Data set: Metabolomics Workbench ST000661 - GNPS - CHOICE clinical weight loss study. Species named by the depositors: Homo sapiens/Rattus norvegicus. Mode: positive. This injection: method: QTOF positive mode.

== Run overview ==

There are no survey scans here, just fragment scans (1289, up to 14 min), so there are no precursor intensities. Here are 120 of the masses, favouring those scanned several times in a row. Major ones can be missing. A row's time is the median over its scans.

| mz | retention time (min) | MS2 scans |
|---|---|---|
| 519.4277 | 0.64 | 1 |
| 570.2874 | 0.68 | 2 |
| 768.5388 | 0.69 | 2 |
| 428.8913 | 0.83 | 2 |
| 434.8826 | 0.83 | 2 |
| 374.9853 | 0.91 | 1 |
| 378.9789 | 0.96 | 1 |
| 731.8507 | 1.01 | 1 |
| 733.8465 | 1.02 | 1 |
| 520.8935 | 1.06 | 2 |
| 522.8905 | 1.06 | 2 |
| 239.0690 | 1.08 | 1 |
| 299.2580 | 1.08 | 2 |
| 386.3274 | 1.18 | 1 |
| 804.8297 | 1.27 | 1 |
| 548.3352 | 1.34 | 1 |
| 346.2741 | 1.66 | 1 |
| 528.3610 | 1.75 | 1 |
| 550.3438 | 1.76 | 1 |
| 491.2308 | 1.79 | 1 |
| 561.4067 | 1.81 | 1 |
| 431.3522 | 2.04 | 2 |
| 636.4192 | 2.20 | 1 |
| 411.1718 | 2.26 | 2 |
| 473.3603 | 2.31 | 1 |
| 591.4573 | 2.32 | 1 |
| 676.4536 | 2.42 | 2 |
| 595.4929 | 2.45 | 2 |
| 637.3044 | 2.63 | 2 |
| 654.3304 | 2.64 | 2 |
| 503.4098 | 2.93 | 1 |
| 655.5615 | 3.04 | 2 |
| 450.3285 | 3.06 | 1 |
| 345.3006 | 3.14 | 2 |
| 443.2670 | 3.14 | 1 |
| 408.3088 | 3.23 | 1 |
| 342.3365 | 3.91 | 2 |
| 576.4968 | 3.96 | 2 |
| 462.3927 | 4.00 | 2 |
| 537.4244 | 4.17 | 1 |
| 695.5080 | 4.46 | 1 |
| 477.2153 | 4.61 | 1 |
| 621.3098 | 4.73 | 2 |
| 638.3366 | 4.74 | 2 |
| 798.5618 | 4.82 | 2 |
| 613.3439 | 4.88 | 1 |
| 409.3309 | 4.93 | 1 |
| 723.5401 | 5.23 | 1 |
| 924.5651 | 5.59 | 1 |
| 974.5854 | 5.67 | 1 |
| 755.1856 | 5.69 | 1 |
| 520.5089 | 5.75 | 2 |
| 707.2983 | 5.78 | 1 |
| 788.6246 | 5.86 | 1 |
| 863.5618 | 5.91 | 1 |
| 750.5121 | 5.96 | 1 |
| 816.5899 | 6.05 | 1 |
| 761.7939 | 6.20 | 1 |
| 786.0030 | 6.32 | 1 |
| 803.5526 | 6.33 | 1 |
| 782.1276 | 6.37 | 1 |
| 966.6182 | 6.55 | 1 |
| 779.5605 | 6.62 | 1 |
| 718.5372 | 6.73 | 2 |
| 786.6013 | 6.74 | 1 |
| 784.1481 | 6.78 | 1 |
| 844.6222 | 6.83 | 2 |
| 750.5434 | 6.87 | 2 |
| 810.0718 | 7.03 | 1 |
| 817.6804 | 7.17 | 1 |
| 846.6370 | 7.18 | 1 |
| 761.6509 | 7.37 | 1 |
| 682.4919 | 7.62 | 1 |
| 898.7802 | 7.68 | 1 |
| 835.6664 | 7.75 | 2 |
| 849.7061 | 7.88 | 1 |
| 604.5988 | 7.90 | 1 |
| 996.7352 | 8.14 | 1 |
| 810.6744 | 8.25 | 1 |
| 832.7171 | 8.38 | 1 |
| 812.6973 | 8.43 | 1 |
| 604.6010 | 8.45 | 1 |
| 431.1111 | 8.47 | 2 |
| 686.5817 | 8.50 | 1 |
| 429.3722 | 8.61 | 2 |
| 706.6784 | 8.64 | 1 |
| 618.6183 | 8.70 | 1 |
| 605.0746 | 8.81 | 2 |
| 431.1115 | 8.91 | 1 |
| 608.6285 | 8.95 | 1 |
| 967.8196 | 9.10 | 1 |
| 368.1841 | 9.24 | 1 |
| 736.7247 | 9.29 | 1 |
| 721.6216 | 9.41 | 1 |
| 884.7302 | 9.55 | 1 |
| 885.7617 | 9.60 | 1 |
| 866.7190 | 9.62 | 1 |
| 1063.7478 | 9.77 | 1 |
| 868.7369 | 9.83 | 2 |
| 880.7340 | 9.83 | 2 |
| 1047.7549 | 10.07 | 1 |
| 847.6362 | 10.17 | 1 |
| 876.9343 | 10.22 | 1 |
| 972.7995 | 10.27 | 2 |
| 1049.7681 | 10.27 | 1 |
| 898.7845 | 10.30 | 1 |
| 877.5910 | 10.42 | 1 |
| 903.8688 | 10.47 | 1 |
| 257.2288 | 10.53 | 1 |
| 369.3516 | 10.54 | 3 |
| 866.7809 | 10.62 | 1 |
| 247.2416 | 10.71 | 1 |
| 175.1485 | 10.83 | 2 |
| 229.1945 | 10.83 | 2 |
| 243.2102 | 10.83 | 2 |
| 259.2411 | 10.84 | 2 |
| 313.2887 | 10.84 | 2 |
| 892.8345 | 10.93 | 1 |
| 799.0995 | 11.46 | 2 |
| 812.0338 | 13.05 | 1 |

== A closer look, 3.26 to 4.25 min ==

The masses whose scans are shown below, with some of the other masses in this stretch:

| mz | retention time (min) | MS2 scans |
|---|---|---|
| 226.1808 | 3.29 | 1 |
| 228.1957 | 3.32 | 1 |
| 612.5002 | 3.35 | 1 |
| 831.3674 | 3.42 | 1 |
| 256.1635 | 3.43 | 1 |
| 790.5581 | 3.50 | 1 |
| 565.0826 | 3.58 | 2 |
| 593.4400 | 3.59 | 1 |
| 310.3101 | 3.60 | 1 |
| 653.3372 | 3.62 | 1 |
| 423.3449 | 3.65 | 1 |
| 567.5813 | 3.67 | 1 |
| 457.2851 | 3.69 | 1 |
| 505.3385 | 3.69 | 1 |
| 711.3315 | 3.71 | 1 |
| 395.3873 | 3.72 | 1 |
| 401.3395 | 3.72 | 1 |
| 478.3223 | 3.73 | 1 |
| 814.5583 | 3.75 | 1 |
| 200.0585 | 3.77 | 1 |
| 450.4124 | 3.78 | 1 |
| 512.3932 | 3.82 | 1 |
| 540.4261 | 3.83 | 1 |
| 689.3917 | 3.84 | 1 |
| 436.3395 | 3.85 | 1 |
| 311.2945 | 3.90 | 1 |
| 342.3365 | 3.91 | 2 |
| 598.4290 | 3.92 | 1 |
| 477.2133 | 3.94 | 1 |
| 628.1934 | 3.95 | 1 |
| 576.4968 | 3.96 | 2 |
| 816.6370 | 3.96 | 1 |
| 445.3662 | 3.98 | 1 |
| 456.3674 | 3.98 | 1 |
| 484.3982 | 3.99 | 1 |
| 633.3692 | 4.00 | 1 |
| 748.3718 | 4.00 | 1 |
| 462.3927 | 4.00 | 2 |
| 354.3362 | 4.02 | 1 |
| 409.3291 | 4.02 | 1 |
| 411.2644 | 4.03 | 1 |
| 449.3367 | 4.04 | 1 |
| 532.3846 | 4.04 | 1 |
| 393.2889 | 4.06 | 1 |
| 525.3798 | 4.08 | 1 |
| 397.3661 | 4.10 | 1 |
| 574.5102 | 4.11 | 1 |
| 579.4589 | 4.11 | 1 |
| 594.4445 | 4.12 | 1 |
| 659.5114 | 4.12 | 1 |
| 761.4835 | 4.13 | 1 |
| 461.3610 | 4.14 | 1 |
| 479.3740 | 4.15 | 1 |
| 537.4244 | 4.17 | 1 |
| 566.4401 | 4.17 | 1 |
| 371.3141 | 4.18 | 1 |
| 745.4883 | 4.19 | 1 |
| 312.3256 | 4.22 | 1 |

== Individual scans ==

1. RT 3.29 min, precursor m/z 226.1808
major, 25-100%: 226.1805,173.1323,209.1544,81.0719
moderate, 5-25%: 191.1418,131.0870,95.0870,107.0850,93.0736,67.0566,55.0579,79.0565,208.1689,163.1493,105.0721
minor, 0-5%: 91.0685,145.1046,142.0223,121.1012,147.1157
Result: Composition C13H24NO2+; not identified further. A better scan would help confirm this.

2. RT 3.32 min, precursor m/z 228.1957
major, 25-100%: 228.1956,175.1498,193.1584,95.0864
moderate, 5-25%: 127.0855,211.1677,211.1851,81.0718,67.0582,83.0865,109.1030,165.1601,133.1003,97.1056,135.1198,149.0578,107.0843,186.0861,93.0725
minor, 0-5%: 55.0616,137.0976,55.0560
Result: Composition C13H26NO2+; not identified further. A better scan would help confirm this.

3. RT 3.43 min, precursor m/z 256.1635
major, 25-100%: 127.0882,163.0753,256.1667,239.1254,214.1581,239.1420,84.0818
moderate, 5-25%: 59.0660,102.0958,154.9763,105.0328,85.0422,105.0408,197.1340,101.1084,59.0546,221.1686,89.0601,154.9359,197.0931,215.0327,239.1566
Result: Fragments with one fitting formula: 101.1084 C5H13N2+, 89.0601 C4H9O2+, 84.0818 C5H10N+. Commonly read as 84.0818 (lysine or pipecolate immonium), though other structures fit.

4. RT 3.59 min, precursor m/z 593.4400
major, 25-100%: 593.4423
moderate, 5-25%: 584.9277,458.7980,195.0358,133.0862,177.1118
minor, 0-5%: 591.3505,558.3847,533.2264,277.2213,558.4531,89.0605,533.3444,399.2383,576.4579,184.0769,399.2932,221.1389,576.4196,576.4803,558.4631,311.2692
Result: Fragments with one fitting formula: 133.0862 C6H13O3+, 89.0605 C4H9O2+. Commonly read as 133.0862 (polyethylene glycol unit), though other structures fit.

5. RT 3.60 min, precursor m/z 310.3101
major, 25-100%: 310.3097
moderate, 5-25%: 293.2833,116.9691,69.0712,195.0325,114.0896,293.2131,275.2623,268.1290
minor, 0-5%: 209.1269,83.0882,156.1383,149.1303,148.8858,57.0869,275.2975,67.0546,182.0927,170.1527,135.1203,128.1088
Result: Tentative composition C20H40NO+.

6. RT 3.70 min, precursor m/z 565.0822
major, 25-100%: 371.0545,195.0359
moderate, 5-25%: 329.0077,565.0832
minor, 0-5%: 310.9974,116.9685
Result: Formula candidates: C16H27N2O16P2+ 0.29.

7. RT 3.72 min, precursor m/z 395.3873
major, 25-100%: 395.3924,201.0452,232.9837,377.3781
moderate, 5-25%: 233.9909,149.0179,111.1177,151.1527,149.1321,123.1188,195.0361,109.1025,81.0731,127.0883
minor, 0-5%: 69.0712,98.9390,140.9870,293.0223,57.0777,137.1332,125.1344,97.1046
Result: Precursor loses H2O to 377.3781. Fragments with one fitting formula: 111.1177 C8H15+.

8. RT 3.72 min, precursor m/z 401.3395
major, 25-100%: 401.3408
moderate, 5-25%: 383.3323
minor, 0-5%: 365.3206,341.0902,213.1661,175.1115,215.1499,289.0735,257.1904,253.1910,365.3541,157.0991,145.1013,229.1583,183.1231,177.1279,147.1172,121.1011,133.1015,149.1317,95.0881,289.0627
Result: Tentative composition C27H45O2+. (p = 0.84). Class: Steroids and steroid derivatives.
Candidates for C27H44O2 [M+H]+, with the chance of each:
0.27 alfacalcidol, C=C1C(=CC=C2CCCC3(C)C2CCC3C(C)CCCC(C)C)CC(O)CC1O
0.73 something else
Assigned peaks:
121.1011: C9H13+
133.1015: C10H13+
145.1013: C11H13+
147.1172: C11H15+
175.1115: C12H15O+
177.1279: C12H17O+
229.1583: C16H21O+
257.1904: C18H25O+
365.3206: C27H41+ (loss of 2 H2O)
383.3323: C27H43O+ (loss of H2O)
401.3408: precursor

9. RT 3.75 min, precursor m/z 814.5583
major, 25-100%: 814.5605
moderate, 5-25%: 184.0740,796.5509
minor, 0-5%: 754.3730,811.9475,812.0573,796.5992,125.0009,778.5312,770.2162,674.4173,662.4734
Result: Tentative composition C44H81NO10P+. (p = 0.83). Class: Glycerophospholipids.
Assigned peaks:
125.0009: C2H6O4P+
184.0740: C5H15NO4P+
796.5509: C44H79NO9P+ (loss of H2O)
814.5605: precursor

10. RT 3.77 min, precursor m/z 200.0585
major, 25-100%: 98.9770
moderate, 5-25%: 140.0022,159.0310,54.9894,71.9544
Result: Probably not a sample metabolite as such: calcium adduct ion, CaC7H14NO3+. (p = 0.58)

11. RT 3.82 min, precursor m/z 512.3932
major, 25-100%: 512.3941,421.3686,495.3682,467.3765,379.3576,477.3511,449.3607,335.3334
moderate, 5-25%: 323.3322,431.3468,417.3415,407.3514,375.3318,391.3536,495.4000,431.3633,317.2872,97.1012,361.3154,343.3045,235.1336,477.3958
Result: C29H54NO6+; most likely C29H50O6 as [M+NH4]+. No structure assigned. (p = 0.85).
Assigned peaks:
97.1012: C7H13+
235.1336: C14H19O3+
323.3322: C22H43O+
335.3334: C23H43O+
379.3576: C25H47O2+
407.3514: C26H47O3+
421.3686: C27H49O3+ (loss of C2H5NO3)
467.3765: C28H51O5+ (loss of CH3NO)
495.3682: C29H51O6+ (loss of NH3)
512.3941: precursor

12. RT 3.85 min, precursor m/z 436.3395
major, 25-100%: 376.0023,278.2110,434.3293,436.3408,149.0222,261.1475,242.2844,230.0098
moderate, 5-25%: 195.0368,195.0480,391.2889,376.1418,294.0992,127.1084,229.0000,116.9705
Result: Tentative composition C24H47NNaO4+. Another ion of the same compound would help confirm this.

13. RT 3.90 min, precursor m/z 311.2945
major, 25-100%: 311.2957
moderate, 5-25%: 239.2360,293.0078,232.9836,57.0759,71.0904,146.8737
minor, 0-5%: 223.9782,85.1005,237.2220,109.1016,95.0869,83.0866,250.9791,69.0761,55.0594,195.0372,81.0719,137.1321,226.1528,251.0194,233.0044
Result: Composition C20H39O2+; not identified further. A better scan would help confirm this.

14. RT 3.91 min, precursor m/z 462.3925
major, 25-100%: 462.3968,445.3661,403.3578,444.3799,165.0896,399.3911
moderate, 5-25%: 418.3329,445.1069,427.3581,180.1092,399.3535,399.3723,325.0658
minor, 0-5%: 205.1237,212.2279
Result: Composition C29H52NO3+; not identified further. A better scan would help confirm this.

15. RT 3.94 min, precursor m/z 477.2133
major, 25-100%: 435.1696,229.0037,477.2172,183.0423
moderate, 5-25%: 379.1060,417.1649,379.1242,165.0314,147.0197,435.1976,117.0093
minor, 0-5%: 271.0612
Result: Tentative composition C22H39O7P2+. (p = 0.74).
Assigned peaks:
165.0314: C5H10O4P+
229.0037: C5H11O6P2+
379.1242: C19H25O4P2+
435.1696: C19H33O7P2+ (loss of C3H6)
477.2172: precursor

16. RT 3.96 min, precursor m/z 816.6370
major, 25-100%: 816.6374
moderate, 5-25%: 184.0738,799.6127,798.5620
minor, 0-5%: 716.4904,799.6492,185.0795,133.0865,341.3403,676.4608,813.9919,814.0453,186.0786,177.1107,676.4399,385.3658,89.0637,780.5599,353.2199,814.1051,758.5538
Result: Precursor loses NH3 to 799.6127. Fragments with one fitting formula: 133.0865 C6H13O3+.

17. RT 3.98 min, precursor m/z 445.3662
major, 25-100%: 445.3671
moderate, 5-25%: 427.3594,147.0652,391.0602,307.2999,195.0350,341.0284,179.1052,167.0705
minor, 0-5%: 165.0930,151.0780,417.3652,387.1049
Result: Tentative composition C29H49O3+.

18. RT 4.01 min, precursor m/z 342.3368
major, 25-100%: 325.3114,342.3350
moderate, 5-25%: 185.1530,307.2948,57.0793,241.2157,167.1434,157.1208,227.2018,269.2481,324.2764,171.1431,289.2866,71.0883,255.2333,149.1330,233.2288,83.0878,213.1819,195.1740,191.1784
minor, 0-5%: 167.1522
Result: Composition C21H44NO2+; not identified further. A better scan would help confirm this. (p = 0.97).
Candidates for C21H40O2 [M+NH4]+, with the chance of each:
0.09 10-[(1R,2S)-2-octylcyclopropyl]decanoic acid, CCCCCCCCC1CC1CCCCCCCCCC(=O)O
0.91 something else
Assigned peaks:
149.1330: C11H17+
167.1434: C11H19O+
227.2018: C14H27O2+
255.2333: C16H31O2+ (loss of C5H13N)
269.2481: C17H33O2+ (loss of C4H11N)
325.3114: C21H41O2+ (loss of NH3)
342.3350: precursor

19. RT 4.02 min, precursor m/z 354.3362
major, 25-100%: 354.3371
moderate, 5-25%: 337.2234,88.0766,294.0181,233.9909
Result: Tentative composition C22H44NO2+.

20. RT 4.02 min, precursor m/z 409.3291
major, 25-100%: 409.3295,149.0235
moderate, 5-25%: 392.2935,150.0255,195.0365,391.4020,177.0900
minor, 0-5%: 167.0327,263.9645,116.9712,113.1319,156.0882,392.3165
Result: Tentative composition C23H46NaO4+. Another ion of the same compound would help confirm this.

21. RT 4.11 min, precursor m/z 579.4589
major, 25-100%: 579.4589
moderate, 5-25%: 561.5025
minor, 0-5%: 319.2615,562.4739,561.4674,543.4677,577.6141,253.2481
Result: Tentative composition C33H64NaO6+. Another ion of the same compound would help confirm this.

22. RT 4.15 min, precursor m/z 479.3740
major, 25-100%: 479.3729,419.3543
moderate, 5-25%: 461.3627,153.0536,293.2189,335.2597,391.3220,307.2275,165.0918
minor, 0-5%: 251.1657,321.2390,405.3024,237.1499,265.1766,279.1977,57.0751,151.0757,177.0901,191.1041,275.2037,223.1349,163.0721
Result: C29H51O5+; most likely C29H50O5 as [M+H]+. No structure assigned. (p = 0.82).
Assigned peaks:
151.0757: C9H11O2+
165.0918: C10H13O2+
237.1499: C14H21O3+
251.1657: C15H23O3+
307.2275: C19H31O3+
335.2597: C21H35O3+
391.3220: C25H43O3+ (loss of C4H8O2)
405.3024: C25H41O4+ (loss of C4H10O)
419.3543: C27H47O3+ (loss of C2H4O2)
461.3627: C29H49O4+ (loss of H2O)
479.3729: precursor

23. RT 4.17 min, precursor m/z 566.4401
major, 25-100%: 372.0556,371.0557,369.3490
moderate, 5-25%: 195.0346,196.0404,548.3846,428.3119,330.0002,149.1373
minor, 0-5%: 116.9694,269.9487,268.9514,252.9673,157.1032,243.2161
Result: Tentative composition C33H60NO6+. A better scan would help confirm this. Much of the strong signal is not assigned to this ion.

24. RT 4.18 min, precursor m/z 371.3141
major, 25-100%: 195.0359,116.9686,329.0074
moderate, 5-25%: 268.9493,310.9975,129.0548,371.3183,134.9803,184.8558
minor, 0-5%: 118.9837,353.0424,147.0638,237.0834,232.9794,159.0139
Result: Tentative composition C22H43O4+. A better scan would help confirm this. Much of the strong signal is not assigned to this ion.

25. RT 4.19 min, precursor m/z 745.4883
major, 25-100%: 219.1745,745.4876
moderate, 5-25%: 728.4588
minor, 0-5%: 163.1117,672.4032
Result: [M+NH4]+ of C44H61N3O6; best candidate, uncertain: CC(C)(C)c1cc(Cn2c(=O)n(Cc3cc(C(C)(C)C)c(O)c(C(C)(C)C)c3)c(=O)n(Cc3cc(C(C)(C)C)c(O)c(C(C)(C)C)c3)c2=O)ccc1O. (p = 0.67). Class: Benzene and substituted derivatives.
Candidates for C44H61N3O6 [M+NH4]+, with the chance of each:
0.67 CC(C)(C)c1cc(Cn2c(=O)n(Cc3cc(C(C)(C)C)c(O)c(C(C)(C)C)c3)c(=O)n(Cc3cc(C(C)(C)C)c(O)c(C(C)(C)C)c3)c2=O)ccc1O
0.33 something else
Assigned peaks:
163.1117: C11H15O+
219.1745: C15H23O+
745.4876: precursor

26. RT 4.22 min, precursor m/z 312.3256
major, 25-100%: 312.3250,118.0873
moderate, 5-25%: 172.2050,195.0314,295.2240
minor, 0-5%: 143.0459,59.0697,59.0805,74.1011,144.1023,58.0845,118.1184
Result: No annotation.

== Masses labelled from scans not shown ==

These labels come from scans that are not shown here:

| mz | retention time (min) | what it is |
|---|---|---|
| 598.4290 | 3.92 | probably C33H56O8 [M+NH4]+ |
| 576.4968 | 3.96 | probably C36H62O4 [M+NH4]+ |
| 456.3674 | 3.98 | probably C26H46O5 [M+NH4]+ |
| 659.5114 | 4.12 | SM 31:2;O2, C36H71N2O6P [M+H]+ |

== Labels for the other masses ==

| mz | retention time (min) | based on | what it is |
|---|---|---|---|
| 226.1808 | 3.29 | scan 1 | probably C13H24NO2+ |
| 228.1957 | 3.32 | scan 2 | probably C13H26NO2+ |
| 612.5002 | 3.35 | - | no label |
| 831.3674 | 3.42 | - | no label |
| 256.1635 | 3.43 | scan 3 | no label |
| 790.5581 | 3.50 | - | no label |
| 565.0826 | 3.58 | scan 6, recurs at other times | no label (perhaps background, or a peak's tail) |
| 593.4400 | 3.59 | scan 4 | no label |
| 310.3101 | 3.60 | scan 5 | tentatively C20H40NO+ |
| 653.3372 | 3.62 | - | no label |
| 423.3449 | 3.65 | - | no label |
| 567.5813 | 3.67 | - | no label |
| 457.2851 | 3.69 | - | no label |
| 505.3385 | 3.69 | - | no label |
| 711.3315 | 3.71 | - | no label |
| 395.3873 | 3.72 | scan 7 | no label |
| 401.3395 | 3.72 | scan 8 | tentatively C27H45O2+ |
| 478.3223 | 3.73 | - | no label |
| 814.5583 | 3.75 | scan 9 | tentatively C44H81NO10P+ |
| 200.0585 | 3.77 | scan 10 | probably a calcium adduct ion |
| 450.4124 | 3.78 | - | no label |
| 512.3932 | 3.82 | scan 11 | probably C29H50O6 [M+NH4]+ |
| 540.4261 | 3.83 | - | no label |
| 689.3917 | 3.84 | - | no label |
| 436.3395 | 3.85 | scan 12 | tentatively C24H47NNaO4+ |
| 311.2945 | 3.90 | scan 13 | probably C20H39O2+ |
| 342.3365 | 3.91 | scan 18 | probably C21H44NO2+ |
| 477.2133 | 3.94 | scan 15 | tentatively C22H39O7P2+ |
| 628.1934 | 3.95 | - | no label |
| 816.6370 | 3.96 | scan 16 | no label |
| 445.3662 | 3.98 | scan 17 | tentatively C29H49O3+ |
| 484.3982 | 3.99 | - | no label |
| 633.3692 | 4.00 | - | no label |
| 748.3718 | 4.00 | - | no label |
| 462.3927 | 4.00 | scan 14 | probably C29H52NO3+ |
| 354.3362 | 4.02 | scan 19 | tentatively C22H44NO2+ |
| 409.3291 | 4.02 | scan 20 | tentatively C23H46NaO4+ |
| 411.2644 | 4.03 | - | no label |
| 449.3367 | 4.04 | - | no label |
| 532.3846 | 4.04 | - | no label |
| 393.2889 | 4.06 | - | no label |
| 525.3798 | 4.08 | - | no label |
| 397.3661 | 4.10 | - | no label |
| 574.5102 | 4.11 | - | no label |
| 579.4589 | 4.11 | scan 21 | tentatively C33H64NaO6+ |
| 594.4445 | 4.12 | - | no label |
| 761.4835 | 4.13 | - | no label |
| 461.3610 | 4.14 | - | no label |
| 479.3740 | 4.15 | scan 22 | probably C29H50O5 [M+H]+ |
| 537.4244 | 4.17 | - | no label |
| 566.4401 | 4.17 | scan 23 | tentatively C33H60NO6+ (the spectrum may be mixed) |
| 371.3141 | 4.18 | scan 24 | tentatively C22H43O4+ (the spectrum may be mixed) |
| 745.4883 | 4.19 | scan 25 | tentatively CC(C)(C)c1cc(Cn2c(=O)n(Cc3cc(C(C)(C)C)c(O)c(C(C)(C)C)c3)c(=O)n(Cc3cc(C(C)(C)C)c(O)c(C(C)(C)C)c3)c2=O)ccc1O, C44H61N3O6 [M+NH4]+, usually a lab contaminant |
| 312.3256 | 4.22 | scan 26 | no label |